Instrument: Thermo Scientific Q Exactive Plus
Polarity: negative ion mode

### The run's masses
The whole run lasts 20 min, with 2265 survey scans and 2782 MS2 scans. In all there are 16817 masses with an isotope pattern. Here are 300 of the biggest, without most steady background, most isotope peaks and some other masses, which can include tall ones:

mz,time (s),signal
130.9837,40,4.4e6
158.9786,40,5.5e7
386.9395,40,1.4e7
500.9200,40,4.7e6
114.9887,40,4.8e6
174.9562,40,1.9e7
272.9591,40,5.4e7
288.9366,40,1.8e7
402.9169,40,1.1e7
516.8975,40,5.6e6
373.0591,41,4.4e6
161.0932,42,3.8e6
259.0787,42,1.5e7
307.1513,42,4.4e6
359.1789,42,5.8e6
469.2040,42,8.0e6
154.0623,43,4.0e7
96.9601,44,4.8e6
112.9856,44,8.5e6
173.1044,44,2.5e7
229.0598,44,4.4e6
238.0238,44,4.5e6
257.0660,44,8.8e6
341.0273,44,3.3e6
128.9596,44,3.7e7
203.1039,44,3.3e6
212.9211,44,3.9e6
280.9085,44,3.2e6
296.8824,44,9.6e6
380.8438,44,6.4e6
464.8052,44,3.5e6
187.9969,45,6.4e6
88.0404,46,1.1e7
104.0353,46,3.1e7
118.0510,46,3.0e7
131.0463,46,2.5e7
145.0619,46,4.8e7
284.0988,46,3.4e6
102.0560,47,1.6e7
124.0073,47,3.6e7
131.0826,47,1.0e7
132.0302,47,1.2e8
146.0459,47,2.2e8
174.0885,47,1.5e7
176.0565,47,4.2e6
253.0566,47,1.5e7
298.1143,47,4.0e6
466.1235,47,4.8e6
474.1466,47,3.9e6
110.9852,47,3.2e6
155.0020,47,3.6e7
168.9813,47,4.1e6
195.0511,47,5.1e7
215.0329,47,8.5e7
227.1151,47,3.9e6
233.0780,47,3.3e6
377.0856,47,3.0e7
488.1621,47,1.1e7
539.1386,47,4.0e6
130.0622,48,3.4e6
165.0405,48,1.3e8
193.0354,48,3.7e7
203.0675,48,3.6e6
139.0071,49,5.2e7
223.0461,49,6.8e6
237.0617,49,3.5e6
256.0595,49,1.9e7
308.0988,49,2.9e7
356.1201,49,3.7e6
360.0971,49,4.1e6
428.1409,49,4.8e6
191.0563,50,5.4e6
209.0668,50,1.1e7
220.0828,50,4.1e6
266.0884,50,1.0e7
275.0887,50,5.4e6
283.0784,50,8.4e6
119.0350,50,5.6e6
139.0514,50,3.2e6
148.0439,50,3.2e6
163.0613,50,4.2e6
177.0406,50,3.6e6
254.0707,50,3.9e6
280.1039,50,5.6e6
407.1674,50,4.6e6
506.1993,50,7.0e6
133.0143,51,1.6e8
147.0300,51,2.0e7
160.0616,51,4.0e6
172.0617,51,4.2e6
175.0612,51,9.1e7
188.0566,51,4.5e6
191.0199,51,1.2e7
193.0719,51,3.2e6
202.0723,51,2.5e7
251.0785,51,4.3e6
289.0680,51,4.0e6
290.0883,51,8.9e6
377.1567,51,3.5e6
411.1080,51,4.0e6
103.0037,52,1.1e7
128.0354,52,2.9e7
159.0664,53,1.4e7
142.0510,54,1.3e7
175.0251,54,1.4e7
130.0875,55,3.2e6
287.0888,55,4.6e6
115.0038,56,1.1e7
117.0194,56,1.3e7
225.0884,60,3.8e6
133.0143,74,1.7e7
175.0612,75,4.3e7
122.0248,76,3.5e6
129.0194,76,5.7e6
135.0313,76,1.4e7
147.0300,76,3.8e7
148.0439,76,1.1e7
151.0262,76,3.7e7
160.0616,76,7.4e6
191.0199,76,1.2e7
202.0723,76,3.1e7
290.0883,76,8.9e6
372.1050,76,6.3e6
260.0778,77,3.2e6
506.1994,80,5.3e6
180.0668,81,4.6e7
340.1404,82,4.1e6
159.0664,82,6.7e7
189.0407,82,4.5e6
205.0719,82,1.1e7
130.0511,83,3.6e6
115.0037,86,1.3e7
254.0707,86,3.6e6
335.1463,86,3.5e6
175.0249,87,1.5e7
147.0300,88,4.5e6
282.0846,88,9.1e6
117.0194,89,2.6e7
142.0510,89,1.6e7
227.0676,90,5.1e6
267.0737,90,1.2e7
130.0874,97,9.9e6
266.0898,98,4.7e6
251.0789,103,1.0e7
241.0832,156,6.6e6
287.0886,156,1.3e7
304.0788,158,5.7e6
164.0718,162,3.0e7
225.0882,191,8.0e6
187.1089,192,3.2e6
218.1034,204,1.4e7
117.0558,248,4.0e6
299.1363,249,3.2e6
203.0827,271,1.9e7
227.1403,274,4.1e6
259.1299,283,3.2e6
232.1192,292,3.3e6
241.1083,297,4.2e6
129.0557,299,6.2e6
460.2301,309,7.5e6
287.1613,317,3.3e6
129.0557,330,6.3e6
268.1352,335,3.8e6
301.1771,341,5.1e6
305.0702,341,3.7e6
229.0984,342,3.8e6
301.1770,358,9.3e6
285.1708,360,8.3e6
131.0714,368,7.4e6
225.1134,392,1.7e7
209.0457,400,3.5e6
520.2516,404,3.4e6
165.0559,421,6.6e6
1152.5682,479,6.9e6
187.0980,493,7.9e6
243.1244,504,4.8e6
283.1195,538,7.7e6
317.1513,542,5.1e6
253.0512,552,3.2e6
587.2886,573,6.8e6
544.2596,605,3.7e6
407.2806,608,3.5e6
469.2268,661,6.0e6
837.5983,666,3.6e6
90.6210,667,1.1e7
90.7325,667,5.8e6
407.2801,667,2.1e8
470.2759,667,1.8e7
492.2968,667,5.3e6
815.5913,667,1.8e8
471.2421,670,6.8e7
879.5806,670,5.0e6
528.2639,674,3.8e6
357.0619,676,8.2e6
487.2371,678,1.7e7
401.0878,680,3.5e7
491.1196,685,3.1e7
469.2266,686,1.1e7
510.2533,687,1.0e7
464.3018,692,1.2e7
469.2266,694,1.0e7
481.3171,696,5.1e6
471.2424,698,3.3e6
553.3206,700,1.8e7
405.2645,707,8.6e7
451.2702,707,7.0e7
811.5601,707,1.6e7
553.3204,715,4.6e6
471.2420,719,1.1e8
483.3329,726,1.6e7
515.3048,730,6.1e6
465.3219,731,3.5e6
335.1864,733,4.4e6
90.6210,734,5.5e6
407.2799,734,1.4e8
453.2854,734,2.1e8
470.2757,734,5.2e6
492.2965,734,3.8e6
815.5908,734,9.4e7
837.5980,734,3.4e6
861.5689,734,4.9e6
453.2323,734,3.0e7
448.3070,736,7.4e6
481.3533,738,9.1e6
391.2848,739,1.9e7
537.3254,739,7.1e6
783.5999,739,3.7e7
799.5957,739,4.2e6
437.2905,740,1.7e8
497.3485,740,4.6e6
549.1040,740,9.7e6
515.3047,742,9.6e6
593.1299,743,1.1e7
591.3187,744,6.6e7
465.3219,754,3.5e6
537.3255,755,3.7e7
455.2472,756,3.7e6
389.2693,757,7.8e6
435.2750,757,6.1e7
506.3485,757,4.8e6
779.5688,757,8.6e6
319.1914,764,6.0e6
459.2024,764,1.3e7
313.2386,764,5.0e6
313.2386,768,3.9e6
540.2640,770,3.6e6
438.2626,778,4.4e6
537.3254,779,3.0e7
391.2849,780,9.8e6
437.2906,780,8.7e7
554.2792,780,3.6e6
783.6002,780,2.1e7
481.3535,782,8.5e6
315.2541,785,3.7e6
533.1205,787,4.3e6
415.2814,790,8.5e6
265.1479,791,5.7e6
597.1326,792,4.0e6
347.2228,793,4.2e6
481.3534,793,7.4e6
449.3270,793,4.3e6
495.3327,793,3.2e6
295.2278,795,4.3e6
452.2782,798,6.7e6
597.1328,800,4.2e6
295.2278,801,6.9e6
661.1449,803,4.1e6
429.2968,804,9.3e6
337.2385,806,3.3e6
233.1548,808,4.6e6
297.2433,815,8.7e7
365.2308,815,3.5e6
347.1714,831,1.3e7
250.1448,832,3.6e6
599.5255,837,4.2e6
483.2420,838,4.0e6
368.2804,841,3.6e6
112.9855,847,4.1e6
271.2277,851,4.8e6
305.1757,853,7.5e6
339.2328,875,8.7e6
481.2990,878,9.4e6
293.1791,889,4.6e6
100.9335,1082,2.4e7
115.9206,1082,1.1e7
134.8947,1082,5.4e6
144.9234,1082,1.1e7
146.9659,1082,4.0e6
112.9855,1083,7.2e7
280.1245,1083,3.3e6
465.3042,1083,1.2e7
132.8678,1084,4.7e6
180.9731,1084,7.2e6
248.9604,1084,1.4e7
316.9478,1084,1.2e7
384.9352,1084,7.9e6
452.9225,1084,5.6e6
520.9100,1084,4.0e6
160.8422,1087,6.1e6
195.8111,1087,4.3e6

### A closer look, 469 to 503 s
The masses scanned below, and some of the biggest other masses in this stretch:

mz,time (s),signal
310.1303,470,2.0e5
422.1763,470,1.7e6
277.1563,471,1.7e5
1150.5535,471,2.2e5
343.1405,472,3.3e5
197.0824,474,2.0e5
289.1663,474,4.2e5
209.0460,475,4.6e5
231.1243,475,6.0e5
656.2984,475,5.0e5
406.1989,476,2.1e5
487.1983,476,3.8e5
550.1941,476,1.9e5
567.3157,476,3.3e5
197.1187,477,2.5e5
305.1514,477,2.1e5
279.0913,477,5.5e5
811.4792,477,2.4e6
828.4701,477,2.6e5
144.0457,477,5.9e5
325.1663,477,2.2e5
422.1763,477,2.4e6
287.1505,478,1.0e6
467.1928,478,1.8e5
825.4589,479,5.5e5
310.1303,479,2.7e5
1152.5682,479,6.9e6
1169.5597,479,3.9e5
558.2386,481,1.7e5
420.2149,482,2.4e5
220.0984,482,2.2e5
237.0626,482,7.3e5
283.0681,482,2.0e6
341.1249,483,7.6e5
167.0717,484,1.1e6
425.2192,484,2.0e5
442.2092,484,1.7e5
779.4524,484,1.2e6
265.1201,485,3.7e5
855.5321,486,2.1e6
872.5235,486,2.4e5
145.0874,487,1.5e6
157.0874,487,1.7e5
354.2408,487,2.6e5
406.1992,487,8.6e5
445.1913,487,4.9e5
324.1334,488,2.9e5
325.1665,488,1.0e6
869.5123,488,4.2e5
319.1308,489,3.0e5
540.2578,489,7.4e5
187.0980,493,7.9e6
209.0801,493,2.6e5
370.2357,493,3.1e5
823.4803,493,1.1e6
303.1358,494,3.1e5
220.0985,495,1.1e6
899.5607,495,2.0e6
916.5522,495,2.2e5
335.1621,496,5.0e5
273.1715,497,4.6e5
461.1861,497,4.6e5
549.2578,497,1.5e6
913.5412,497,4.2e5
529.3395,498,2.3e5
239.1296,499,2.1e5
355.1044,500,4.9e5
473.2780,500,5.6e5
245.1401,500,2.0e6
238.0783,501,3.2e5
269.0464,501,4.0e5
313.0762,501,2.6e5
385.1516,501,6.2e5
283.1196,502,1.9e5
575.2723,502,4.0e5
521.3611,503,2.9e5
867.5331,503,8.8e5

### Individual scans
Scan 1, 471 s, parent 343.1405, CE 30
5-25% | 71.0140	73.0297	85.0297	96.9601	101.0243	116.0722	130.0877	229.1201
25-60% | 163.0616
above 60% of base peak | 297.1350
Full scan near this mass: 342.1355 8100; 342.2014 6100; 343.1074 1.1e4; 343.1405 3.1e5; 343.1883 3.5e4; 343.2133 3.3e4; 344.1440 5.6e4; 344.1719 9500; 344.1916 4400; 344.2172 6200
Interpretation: Composition C16H23O8-; not identified further. Confidence 1.00.
Peak assignments:
- m/z 71.0140 C3H3O2-
- m/z 73.0297 C3H5O2-
- m/z 85.0297 C4H5O2-
- m/z 101.0243 C4H5O3-
- m/z 163.0616 C6H11O5-
- m/z 297.1350 C15H21O6- (loss of CH2O2)

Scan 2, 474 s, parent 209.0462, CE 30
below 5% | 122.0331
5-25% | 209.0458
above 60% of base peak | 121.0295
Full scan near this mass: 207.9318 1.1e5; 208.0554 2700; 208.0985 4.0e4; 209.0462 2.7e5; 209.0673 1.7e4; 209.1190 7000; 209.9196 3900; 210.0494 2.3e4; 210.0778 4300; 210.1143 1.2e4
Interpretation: Likely formula C10H10O5 ([M-H]-, ion C10H9O5-). Confidence 0.77.
Peak assignments:
- m/z 121.0295 C7H5O2- (loss of C3H4O3)
- m/z 209.0458 C10H9O5- precursor

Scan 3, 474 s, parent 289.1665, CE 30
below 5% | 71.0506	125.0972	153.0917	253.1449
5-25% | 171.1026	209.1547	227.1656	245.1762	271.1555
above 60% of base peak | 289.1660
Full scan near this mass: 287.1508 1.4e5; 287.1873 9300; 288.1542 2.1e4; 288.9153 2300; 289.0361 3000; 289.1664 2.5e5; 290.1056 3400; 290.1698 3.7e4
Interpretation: Likely formula C14H26O6 ([M-H]-, ion C14H25O6-). Confidence 1.00. Class: Fatty Acyls.
Peak assignments:
- m/z 71.0506 C4H7O-
- m/z 125.0972 C8H13O-
- m/z 153.0917 C9H13O2-
- m/z 171.1026 C9H15O3-
- m/z 209.1547 C13H21O2- (loss of CH4O4)
- m/z 227.1656 C13H23O3- (loss of CH2O3)
- m/z 245.1762 C13H25O4- (loss of CO2)
- m/z 253.1449 C14H21O4- (loss of 2 H2O)
- m/z 271.1555 C14H23O5- (loss of H2O)
- m/z 289.1660 C14H25O6- precursor
Structure candidates for C14H26O6 [M-H]-, most likely first:
- 5,6-dihydroxytetradecanedioic acid, O=C(O)CCCCCCCC(O)C(O)CCCC(=O)O (0.43)
- other (0.57)

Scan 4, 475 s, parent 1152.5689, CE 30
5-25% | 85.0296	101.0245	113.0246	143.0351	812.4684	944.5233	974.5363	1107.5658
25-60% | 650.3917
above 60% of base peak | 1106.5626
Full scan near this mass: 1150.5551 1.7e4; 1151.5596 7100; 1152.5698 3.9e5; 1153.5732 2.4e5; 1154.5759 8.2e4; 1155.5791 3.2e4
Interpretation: Mass differences fit CH2O2 to 1106.5626.

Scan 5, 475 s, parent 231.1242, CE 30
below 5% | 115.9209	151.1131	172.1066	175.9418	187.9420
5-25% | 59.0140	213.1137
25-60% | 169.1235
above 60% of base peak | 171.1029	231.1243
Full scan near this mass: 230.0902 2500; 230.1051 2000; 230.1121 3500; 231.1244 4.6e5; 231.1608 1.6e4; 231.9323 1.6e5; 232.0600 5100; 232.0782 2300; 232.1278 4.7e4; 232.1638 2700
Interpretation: Composition C11H19O5-; not identified further. Confidence 1.00. Class: Hydroxy acids and derivatives.
Peak assignments:
- m/z 59.0140 C2H3O2-
- m/z 151.1131 C10H15O- (loss of CH4O4)
- m/z 169.1235 C10H17O2- (loss of CH2O3)
- m/z 171.1029 C9H15O3- (loss of C2H4O2)
- m/z 213.1137 C11H17O4- (loss of H2O)
- m/z 231.1243 C11H19O5- precursor

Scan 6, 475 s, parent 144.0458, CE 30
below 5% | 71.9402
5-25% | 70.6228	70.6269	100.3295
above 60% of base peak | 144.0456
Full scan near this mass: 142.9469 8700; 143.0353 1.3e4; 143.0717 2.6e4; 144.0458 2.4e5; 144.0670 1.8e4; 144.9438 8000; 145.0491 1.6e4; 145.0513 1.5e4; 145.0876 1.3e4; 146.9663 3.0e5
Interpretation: Best ion formula, uncertain: C9H6NO-. This scan alone may not settle the call.

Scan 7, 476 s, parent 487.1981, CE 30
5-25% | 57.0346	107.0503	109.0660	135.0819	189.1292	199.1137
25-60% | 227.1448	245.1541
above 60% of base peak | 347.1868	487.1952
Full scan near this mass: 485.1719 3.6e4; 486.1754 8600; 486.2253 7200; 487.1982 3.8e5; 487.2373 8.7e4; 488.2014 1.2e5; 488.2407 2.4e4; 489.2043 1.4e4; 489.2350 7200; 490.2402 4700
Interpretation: Best ion formula, uncertain: C26H31O9-. Confidence 0.51.
Peak assignments:
- m/z 57.0346 C3H5O-
- m/z 107.0503 C7H7O-
- m/z 109.0660 C7H9O-
- m/z 135.0819 C9H11O-
- m/z 189.1292 C13H17O-
- m/z 199.1137 C14H15O-
- m/z 227.1448 C16H19O-
- m/z 245.1541 C16H21O2-
- m/z 347.1868 C20H27O5-
- m/z 487.1952 C26H31O9- precursor

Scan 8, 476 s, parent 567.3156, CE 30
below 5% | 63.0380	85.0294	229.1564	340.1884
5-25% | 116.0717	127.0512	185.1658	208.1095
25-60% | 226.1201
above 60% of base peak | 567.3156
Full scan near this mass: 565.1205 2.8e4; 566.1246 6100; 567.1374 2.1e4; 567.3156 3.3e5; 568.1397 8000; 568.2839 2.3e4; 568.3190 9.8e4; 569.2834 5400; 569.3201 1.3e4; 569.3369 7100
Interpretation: Likely formula C26H44N6O8 ([M-H]-, ion C26H43N6O8-). Confidence 0.97. Class: Polypeptides.
Peak assignments:
- m/z 85.0294 C4H5O2-
- m/z 116.0717 C5H10NO2-
- m/z 127.0512 C5H7N2O2-
- m/z 185.1658 C10H21N2O-
- m/z 208.1095 C10H14N3O2-
- m/z 226.1201 C10H16N3O3-
- m/z 229.1564 C11H21N2O3-
- m/z 340.1884 C16H26N3O5-
- m/z 567.3156 C26H43N6O8- precursor

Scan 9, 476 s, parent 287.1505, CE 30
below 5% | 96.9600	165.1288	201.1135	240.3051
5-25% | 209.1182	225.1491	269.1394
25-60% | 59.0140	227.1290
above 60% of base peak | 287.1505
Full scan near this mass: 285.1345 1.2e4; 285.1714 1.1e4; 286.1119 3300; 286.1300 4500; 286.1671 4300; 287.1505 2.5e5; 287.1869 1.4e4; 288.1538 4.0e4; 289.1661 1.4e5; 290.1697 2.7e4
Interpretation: Composition C14H23O6-; not identified further. Confidence 1.00.
Peak assignments:
- m/z 59.0140 C2H3O2-
- m/z 165.1288 C11H17O-
- m/z 201.1135 C10H17O4- (loss of C4H6O2)
- m/z 209.1182 C12H17O3- (loss of C2H6O3)
- m/z 225.1491 C13H21O3- (loss of CH2O3)
- m/z 227.1290 C12H19O4- (loss of C2H4O2)
- m/z 269.1394 C14H21O5- (loss of H2O)
- m/z 287.1505 C14H23O6- precursor

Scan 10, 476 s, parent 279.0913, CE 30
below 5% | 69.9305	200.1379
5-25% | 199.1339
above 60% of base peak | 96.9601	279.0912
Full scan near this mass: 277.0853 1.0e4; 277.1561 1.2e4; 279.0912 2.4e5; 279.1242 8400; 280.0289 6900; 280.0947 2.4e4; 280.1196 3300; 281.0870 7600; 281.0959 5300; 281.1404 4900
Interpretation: Likely formula C11H20O6S ([M-H]-, ion C11H19O6S-). Confidence 0.99.
Peak assignments:
- m/z 96.9601 HO4S-
- m/z 199.1339 C11H19O3- (loss of SO3)
- m/z 279.0912 C11H19O6S- precursor

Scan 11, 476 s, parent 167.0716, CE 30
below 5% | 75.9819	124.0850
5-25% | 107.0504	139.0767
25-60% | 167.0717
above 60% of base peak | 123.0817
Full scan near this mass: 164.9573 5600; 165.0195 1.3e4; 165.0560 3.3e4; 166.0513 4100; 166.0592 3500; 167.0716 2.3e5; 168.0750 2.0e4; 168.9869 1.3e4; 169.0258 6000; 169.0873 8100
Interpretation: Likely formula C9H12O3 ([M-H]-, ion C9H11O3-). Confidence 0.99.
Peak assignments:
- m/z 107.0504 C7H7O- (loss of C2H4O2)
- m/z 123.0817 C8H11O- (loss of CO2)
- m/z 139.0767 C8H11O2- (loss of CO)
- m/z 167.0717 C9H11O3- precursor

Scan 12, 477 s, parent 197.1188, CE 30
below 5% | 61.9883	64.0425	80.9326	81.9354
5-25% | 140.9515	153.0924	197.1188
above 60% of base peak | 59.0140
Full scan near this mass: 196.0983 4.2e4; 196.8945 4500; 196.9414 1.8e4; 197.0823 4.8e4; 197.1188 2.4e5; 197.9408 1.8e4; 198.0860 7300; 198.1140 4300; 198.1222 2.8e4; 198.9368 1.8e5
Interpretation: Likely formula C11H18O3 ([M-H]-, ion C11H17O3-). Confidence 0.94.
Peak assignments:
- m/z 59.0140 C2H3O2-
- m/z 153.0924 C9H13O2- (loss of C2H4O)
- m/z 197.1188 C11H17O3- precursor
Structure candidates for C11H18O3 [M-H]-, most likely first:
- 2-(2-butyl-3-oxocyclopentyl)acetic acid, CCCCC1C(=O)CCC1CC(=O)O (0.07)
- CC1(C)C2CCC(O)(CC(=O)O)C1C2 (0.04)
- other (0.89)

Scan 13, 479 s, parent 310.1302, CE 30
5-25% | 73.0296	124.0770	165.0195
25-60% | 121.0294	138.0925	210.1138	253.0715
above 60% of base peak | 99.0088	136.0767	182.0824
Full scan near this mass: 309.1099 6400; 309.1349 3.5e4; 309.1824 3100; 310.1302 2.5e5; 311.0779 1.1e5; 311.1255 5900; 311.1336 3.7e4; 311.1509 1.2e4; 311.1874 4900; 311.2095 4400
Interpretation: Likely formula C15H21NO6 ([M-H]-, ion C15H20NO6-). Confidence 0.85.
Peak assignments:
- m/z 73.0296 C3H5O2-
- m/z 99.0088 C4H3O3-
- m/z 121.0294 C7H5O2-
- m/z 124.0770 C7H10NO-
- m/z 136.0767 C8H10NO-
- m/z 138.0925 C8H12NO-
- m/z 165.0195 C8H5O4-
- m/z 182.0824 C9H12NO3-
- m/z 210.1138 C11H16NO3-
- m/z 253.0715 C12H13O6- (loss of C3H7N)

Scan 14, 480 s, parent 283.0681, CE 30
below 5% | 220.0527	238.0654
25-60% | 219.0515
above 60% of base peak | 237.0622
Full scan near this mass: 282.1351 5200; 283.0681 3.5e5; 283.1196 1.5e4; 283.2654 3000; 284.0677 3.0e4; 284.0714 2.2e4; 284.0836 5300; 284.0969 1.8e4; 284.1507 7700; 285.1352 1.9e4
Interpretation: Tentative formulas, best first: C9H15O10- 0.22; C10H11N4O6- 0.09. Mass differences fit CH2O2 to 237.0622, CH2O2 + H2O to 219.0515.

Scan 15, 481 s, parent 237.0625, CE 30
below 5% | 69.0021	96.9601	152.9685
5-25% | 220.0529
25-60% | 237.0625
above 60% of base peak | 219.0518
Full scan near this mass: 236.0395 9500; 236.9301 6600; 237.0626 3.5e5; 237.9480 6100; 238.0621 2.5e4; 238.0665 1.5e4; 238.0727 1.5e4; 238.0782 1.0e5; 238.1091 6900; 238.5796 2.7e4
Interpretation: Tentative formulas, best first: C9H17O3S2- 0.20; C9H9N4O4- 0.14. Mass differences fit H2O to 219.0518.

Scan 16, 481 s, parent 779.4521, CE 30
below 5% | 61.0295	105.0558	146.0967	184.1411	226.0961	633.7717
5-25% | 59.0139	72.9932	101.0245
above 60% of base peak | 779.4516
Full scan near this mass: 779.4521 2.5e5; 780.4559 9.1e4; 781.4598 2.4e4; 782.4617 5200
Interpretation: Not annotated.

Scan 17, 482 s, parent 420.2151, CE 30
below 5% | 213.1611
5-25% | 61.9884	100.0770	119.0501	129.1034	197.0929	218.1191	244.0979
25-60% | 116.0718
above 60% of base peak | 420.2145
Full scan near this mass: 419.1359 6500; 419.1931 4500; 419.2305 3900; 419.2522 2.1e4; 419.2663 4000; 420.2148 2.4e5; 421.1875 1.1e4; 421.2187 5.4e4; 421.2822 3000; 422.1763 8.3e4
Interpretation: Best ion formula, uncertain: C21H30N3O6-. Confidence 0.51.
Peak assignments:
- m/z 100.0770 C5H10NO-
- m/z 116.0718 C5H10NO2-
- m/z 119.0501 C8H7O-
- m/z 129.1034 C6H13N2O-
- m/z 197.0929 C9H13N2O3-
- m/z 213.1611 C11H21N2O2-
- m/z 218.1191 C13H16NO2-
- m/z 244.0979 C14H14NO3-
- m/z 420.2145 C21H30N3O6- precursor

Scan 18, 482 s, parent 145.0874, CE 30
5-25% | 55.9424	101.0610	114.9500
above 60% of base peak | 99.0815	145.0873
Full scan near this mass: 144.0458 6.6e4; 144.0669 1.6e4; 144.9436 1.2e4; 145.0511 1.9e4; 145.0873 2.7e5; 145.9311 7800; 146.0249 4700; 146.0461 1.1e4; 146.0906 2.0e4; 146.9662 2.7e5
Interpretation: Composition C7H13O3-; not identified further. Confidence 0.99.
Peak assignments:
- m/z 99.0815 C6H11O- (loss of CH2O2)
- m/z 101.0610 C5H9O2- (loss of C2H4O)
- m/z 145.0873 C7H13O3- precursor

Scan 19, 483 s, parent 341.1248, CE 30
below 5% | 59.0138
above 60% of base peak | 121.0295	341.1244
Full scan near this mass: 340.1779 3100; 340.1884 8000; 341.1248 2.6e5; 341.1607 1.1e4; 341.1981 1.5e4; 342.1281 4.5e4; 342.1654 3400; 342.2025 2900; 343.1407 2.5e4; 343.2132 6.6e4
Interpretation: Likely formula C16H22O8 ([M-H]-, ion C16H21O8-). Confidence 0.99. Class: Benzene and substituted derivatives.
Peak assignments:
- m/z 121.0295 C7H5O2-
- m/z 341.1244 C16H21O8- precursor
Structure candidates for C16H22O8 [M-H]-, most likely first:
- O=C(O)c1ccc(C(=O)OCCOCCOCCOCCO)cc1 (in silico) (0.15)
- bis[2-(2-hydroxyethoxy)ethyl] benzene-1,4-dicarboxylate, O=C(OCCOCCO)c1ccc(C(=O)OCCOCCO)cc1 (0.05)
- O=C(O)c1cccc(C(=O)OCCOCCOCCOCCO)c1 (in silico) (0.03)
- other (0.77)

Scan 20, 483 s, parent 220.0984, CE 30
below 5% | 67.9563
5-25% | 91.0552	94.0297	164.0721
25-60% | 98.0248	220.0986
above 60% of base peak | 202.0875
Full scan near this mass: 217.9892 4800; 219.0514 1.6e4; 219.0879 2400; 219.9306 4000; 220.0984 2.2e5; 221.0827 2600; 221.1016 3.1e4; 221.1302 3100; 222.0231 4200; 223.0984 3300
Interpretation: Likely formula C12H15NO3 ([M-H]-, ion C12H14NO3-). Confidence 0.78.
Peak assignments:
- m/z 91.0552 C7H7-
- m/z 94.0297 C5H4NO-
- m/z 98.0248 C4H4NO2-
- m/z 164.0721 C9H10NO2- (loss of C3H4O)
- m/z 202.0875 C12H12NO2- (loss of H2O)
- m/z 220.0986 C12H14NO3- precursor
Structure candidates for C12H15NO3 [M-H]-, most likely first:
- O=C(O)CCC(=O)NCCc1ccccc1 (0.42)
- other (0.58)

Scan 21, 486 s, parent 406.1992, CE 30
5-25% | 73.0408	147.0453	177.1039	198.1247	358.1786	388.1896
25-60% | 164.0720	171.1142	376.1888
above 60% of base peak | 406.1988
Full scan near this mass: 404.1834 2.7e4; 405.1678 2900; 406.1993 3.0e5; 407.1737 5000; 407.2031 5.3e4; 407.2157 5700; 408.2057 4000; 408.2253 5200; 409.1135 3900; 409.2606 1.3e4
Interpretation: Composition C20H28N3O6-; not identified further. Confidence 1.00. Class: Polypeptides.
Peak assignments:
- m/z 73.0408 C2H5N2O-
- m/z 147.0453 C9H7O2-
- m/z 164.0720 C9H10NO2-
- m/z 171.1142 C8H15N2O2-
- m/z 177.1039 C10H13N2O-
- m/z 198.1247 C9H16N3O2-
- m/z 376.1888 C19H26N3O5- (loss of CH2O)
- m/z 406.1988 C20H28N3O6- precursor

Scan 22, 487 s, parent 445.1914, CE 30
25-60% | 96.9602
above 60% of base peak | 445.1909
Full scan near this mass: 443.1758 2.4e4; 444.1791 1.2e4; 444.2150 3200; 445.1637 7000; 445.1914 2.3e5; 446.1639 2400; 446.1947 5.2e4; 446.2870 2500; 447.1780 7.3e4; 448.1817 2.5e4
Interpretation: Tentative formulas, best first: C22H29N4O4S- 0.20.

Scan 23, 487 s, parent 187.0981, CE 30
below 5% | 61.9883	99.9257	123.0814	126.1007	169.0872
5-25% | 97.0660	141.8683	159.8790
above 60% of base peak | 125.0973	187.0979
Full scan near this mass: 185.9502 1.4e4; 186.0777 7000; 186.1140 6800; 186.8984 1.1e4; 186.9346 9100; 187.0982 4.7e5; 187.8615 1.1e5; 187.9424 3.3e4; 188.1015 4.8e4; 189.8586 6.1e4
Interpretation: Best ion formula, uncertain: C9H15O4-. This spectrum alone may not be enough to confirm it. Confidence 0.60.
Peak assignments:
- m/z 97.0660 C6H9O- (loss of C3H6O3)
- m/z 125.0973 C8H13O- (loss of CH2O3)
- m/z 187.0979 C9H15O4- precursor
Structure candidates for C9H16O4 [M-H]-, most likely first:
- Azelaic acid, O=C(O)CCCCCCCC(=O)O (0.16)
- other (0.84)

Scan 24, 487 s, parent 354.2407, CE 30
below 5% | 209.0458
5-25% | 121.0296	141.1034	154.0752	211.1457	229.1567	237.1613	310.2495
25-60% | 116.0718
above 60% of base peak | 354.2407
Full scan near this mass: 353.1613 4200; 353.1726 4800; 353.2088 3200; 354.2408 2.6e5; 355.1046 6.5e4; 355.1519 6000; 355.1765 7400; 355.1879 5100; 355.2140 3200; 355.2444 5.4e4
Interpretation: Composition C18H32N3O4-; not identified further. Confidence 0.99. Class: Carboxylic acids and derivatives.
Peak assignments:
- m/z 116.0718 C5H10NO2-
- m/z 121.0296 C7H5O2-
- m/z 141.1034 C7H13N2O-
- m/z 154.0752 C7H10N2O2-•
- m/z 211.1457 C11H19N2O2-
- m/z 237.1613 C13H21N2O2-
- m/z 310.2495 C17H32N3O2- (loss of CO2)
- m/z 354.2407 C18H32N3O4- precursor

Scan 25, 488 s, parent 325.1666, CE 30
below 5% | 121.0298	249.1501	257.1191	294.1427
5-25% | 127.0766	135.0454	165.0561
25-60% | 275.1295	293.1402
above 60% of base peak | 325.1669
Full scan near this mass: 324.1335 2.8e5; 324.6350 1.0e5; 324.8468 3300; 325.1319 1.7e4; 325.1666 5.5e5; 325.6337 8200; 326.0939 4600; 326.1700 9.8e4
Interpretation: Likely formula C17H26O6 ([M-H]-, ion C17H25O6-). Confidence 0.98.
Peak assignments:
- m/z 121.0298 C7H5O2-
- m/z 127.0766 C7H11O2-
- m/z 135.0454 C8H7O2-
- m/z 165.0561 C9H9O3-
- m/z 249.1501 C15H21O3- (loss of C2H4O3)
- m/z 257.1191 C16H17O3-
- m/z 275.1295 C16H19O4-
- m/z 293.1402 C16H21O5- (loss of CH4O)
- m/z 325.1669 C17H25O6- precursor

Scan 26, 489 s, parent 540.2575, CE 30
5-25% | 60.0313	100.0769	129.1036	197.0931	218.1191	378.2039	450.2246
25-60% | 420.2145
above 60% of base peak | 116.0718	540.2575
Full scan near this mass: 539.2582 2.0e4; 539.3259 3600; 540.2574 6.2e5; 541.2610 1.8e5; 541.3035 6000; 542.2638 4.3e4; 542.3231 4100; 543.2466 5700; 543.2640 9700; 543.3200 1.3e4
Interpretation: Tentative formulas, best first: C25H38N3O10- 0.09. Mass differences fit C6H10O5 to 378.2039.

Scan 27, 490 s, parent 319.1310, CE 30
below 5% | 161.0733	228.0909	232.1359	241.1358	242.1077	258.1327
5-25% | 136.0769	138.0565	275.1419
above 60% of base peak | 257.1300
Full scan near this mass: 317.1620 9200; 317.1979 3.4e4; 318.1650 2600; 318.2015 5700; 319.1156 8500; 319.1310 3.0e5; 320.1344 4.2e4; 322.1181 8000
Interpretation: Likely formula C16H20N2O5 ([M-H]-, ion C16H19N2O5-). Confidence 0.72.
Peak assignments:
- m/z 136.0769 C8H10NO-
- m/z 138.0565 C7H8NO2-
- m/z 257.1300 C15H17N2O2- (loss of CH2O3)

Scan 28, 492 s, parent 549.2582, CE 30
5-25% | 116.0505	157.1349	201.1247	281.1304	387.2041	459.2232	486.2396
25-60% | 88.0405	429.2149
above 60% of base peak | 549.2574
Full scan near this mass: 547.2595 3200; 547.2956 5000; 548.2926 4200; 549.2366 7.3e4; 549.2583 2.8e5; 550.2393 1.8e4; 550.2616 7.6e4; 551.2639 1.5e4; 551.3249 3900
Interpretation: Mass differences fit C6H10O5 to 387.2041.

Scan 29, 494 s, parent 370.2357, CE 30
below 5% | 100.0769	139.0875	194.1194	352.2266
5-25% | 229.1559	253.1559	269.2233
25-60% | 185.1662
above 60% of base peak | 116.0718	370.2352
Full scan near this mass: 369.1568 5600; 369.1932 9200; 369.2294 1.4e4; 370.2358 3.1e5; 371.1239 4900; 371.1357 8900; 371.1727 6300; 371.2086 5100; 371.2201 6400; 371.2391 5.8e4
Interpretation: Best ion formula, uncertain: C18H32N3O5-. Confidence 0.51.
Peak assignments:
- m/z 100.0769 C5H10NO-
- m/z 116.0718 C5H10NO2-
- m/z 139.0875 C7H11N2O-
- m/z 185.1662 C10H21N2O-
- m/z 194.1194 C11H16NO2-
- m/z 229.1559 C11H21N2O3-
- m/z 253.1559 C13H21N2O3-
- m/z 269.2233 C15H29N2O2-
- m/z 370.2352 C18H32N3O5- precursor

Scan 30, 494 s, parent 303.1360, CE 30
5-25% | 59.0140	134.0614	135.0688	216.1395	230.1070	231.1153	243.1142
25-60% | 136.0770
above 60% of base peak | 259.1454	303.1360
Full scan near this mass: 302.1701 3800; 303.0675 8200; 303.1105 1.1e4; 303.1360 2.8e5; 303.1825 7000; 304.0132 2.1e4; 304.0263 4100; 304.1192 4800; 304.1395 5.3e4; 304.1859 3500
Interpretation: Composition C16H19N2O4-; not identified further. Confidence 0.99.
Peak assignments:
- m/z 59.0140 C2H3O2-
- m/z 134.0614 C8H8NO-
- m/z 136.0770 C8H10NO-
- m/z 216.1395 C14H18NO- (loss of C2HNO3)
- m/z 243.1142 C14H15N2O2- (loss of C2H4O2)
- m/z 259.1454 C15H19N2O2- (loss of CO2)
- m/z 303.1360 C16H19N2O4- precursor

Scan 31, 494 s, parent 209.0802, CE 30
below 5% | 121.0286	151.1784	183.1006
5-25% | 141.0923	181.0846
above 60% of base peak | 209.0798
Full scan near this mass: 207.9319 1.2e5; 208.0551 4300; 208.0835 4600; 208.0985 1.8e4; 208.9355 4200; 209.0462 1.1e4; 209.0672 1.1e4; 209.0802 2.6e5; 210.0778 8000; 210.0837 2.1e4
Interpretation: Best ion formula, uncertain: C9H14NaO4-. Another ion of the same compound would help confirm this. Confidence 0.64.
Peak assignments:
- m/z 121.0286 C7H5O2-
- m/z 141.0923 C8H13O2- (loss of CHNaO2)
- m/z 181.0846 C8H14NaO3- (loss of CO)
- m/z 209.0798 C9H14NaO4- precursor

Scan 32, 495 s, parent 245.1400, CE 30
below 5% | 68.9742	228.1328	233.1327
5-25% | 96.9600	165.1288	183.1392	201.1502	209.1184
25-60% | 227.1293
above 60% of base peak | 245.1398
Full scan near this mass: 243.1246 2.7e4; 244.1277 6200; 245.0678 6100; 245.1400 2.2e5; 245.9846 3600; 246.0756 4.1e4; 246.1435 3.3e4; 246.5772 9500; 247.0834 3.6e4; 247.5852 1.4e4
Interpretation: [M-H]- of C12H22O5; a weak lead is 5-hydroxydodecanedioic acid, O=C(O)CCCCCCC(O)CCCC(=O)O or something close to it. Confidence 0.51.
Peak assignments:
- m/z 165.1288 C11H17O- (loss of CH4O4)
- m/z 183.1392 C11H19O2- (loss of CH2O3)
- m/z 201.1502 C11H21O3- (loss of CO2)
- m/z 209.1184 C12H17O3- (loss of 2 H2O)
- m/z 227.1293 C12H19O4- (loss of H2O)
- m/z 245.1398 C12H21O5- precursor
Structure candidates for C12H22O5 [M-H]-, most likely first:
- 5-hydroxydodecanedioic acid, O=C(O)CCCCCCC(O)CCCC(=O)O (0.20)
- 6-hydroxydodecanedioic acid, O=C(O)CCCCCC(O)CCCCC(=O)O (0.16)
- 4-hydroxydodecanedioic acid, O=C(O)CCCCCCCC(O)CCC(=O)O (in silico) (0.06)
- other (0.58)

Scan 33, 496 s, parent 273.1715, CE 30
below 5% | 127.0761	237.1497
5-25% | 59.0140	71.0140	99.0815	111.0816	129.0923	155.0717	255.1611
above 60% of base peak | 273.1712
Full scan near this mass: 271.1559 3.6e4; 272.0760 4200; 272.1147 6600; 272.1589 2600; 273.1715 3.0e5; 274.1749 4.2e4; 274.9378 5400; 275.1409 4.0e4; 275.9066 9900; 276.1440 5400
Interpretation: A weak lead: FA 14:1;O3, C14H26O5, [M-H]-. Confidence 0.62.
Peak assignments:
- m/z 59.0140 C2H3O2-
- m/z 71.0140 C3H3O2-
- m/z 99.0815 C6H11O-
- m/z 111.0816 C7H11O-
- m/z 127.0761 C7H11O2-
- m/z 129.0923 C7H13O2-
- m/z 155.0717 C8H11O3-
- m/z 237.1497 C14H21O3- (loss of 2 H2O)
- m/z 273.1712 C14H25O5- precursor

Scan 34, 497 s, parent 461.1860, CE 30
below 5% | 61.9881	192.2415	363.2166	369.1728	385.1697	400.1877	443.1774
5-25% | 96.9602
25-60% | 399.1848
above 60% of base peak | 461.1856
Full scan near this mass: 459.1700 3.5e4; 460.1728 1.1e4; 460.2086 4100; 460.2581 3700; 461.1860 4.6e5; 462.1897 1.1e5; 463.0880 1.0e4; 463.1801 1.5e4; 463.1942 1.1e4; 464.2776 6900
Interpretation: Likely formula C21H34O9S ([M-H]-, ion C21H33O9S-). Confidence 0.94. Class: Steroids and steroid derivatives.
Peak assignments:
- m/z 96.9602 HO4S-
- m/z 363.2166 C21H31O5- (loss of H2O4S)
- m/z 369.1728 C19H29O5S- (loss of C2H4O4)
- m/z 385.1697 C19H29O6S- (loss of C2H4O3)
- m/z 399.1848 C20H31O6S- (loss of CH2O3)
- m/z 461.1856 C21H33O9S- precursor

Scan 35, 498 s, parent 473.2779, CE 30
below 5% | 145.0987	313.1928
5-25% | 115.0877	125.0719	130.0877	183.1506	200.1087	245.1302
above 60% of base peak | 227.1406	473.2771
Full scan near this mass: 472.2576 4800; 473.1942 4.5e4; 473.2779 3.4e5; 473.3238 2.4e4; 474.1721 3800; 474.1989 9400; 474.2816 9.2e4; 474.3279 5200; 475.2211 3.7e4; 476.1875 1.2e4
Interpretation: Likely formula C25H38N4O5 ([M-H]-, ion C25H37N4O5-). Confidence 0.94. Class: Polypeptides.
Peak assignments:
- m/z 115.0877 C5H11N2O-
- m/z 125.0719 C6H9N2O-
- m/z 130.0877 C6H12NO2-
- m/z 145.0987 C6H13N2O2-
- m/z 183.1506 C10H19N2O-
- m/z 200.1087 C13H14NO-
- m/z 227.1406 C11H19N2O3-
- m/z 245.1302 C14H17N2O2-
- m/z 313.1928 C19H25N2O2-
- m/z 473.2771 C25H37N4O5- precursor
Structure candidates for C25H38N4O5 [M-H]-, most likely first:
- CC(C)CC(NC(=O)C1CCCN1C(=O)C(Cc1ccccc1)NC(=O)C(N)C(C)C)C(=O)O (in silico) (0.10)
- CCC(C)C(NC(=O)C1CCCN1C(=O)C(Cc1ccccc1)NC(=O)C(N)C(C)C)C(=O)O (in silico) (0.09)
- other (0.81)

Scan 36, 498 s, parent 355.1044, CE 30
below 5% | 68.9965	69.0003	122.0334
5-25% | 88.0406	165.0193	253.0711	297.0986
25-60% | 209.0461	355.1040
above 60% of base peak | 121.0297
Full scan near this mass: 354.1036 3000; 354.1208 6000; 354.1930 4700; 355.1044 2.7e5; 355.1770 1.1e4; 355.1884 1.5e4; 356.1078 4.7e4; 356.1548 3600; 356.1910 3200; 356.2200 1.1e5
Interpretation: Likely formula C16H20O9 ([M-H]-, ion C16H19O9-). Confidence 0.93. Class: Benzene and substituted derivatives.
Peak assignments:
- m/z 121.0297 C7H5O2-
- m/z 165.0193 C8H5O4-
- m/z 209.0461 C10H9O5-
- m/z 253.0711 C12H13O6-
- m/z 297.0986 C14H17O7- (loss of C2H2O2)
- m/z 355.1040 C16H19O9- precursor
Structure candidates for C16H20O9 [M-H]-, most likely first:
- O=C(O)COCCOCCOC(=O)c1ccc(C(=O)OCCO)cc1 (in silico) (0.14)
- other (0.86)

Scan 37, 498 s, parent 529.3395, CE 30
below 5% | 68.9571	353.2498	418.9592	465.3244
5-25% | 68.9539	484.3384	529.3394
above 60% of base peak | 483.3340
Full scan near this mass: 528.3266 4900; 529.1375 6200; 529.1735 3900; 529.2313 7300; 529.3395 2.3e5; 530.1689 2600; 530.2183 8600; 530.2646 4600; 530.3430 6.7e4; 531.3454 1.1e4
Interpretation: Composition C28H49O9-; not identified further. Confidence 1.00. Class: Steroids and steroid derivatives.
Peak assignments:
- m/z 483.3340 C27H47O7- (loss of CH2O2)
- m/z 529.3394 C28H49O9- precursor

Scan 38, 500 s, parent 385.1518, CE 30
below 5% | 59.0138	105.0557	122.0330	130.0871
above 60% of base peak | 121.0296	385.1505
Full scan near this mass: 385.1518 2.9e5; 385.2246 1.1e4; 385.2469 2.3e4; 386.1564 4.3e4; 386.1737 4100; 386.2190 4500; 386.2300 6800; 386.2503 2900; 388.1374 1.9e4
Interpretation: Likely formula C18H26O9 ([M-H]-, ion C18H25O9-). Confidence 0.96. Class: Benzene and substituted derivatives.
Peak assignments:
- m/z 121.0296 C7H5O2-
- m/z 385.1505 C18H25O9- precursor
Structure candidates for C18H26O9 [M-H]-, most likely first:
- O=C(O)c1ccc(C(=O)OCCOCCOCCOCCOCCO)cc1 (in silico) (0.11)
- O=C(O)c1ccccc1C(=O)OCCOCCOCCOCCOCCO (in silico) (0.07)
- O=C(OCCOCCO)c1ccccc1C(=O)OCCOCCOCCO (0.03)
- other (0.79)

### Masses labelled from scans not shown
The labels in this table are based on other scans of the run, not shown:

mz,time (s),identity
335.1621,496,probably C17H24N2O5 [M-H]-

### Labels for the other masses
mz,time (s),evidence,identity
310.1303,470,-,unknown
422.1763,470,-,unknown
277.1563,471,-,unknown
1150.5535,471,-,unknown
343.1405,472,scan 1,C16H23O8-
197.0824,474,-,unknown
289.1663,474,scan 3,probably C14H26O6 [M-H]-
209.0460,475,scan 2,probably C10H10O5 [M-H]-
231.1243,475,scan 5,C11H19O5-
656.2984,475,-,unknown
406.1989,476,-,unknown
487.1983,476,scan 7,tentatively C26H31O9-
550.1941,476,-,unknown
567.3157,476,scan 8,probably C26H44N6O8 [M-H]-
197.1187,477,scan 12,probably C11H18O3 [M-H]-
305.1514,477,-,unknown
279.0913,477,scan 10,probably C11H20O6S [M-H]-
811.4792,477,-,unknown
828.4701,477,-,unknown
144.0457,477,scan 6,tentatively C9H6NO-
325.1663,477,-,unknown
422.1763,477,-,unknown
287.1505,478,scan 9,C14H23O6-
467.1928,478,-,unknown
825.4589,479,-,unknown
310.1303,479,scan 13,probably C15H21NO6 [M-H]-
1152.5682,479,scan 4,unknown
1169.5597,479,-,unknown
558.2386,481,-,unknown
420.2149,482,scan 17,tentatively C21H30N3O6-
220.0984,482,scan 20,probably C12H15NO3 [M-H]-
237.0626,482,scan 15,unknown
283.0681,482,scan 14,unknown
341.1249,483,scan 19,probably C16H22O8 [M-H]-
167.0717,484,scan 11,probably C9H12O3 [M-H]-
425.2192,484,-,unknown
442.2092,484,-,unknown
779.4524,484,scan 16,unknown
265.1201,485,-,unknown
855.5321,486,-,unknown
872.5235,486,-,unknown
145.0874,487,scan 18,C7H13O3-
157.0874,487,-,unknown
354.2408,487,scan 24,C18H32N3O4-
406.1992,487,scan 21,C20H28N3O6-
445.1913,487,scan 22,unknown
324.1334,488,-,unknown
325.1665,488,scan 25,probably C17H26O6 [M-H]-
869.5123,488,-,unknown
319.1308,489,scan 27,probably C16H20N2O5 [M-H]-
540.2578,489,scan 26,unknown
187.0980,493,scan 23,tentatively C9H15O4-
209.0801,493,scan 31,tentatively C9H14NaO4-
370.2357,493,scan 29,tentatively C18H32N3O5-
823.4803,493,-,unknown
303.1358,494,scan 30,C16H19N2O4-
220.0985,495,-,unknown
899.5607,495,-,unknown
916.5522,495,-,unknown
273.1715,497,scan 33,"tentatively FA 14:1;O3, C14H26O5 [M-H]-"
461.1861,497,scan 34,probably C21H34O9S [M-H]-
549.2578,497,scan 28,unknown
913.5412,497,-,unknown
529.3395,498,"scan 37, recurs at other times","C28H49O9- (perhaps background, or a peak's tail)"
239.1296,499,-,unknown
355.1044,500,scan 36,probably C16H20O9 [M-H]-
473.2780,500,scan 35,probably C25H38N4O5 [M-H]-
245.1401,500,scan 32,"tentatively 5-hydroxydodecanedioic acid or an isomer, C12H22O5 [M-H]-"
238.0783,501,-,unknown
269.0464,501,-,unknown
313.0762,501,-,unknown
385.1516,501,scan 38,probably C18H26O9 [M-H]-
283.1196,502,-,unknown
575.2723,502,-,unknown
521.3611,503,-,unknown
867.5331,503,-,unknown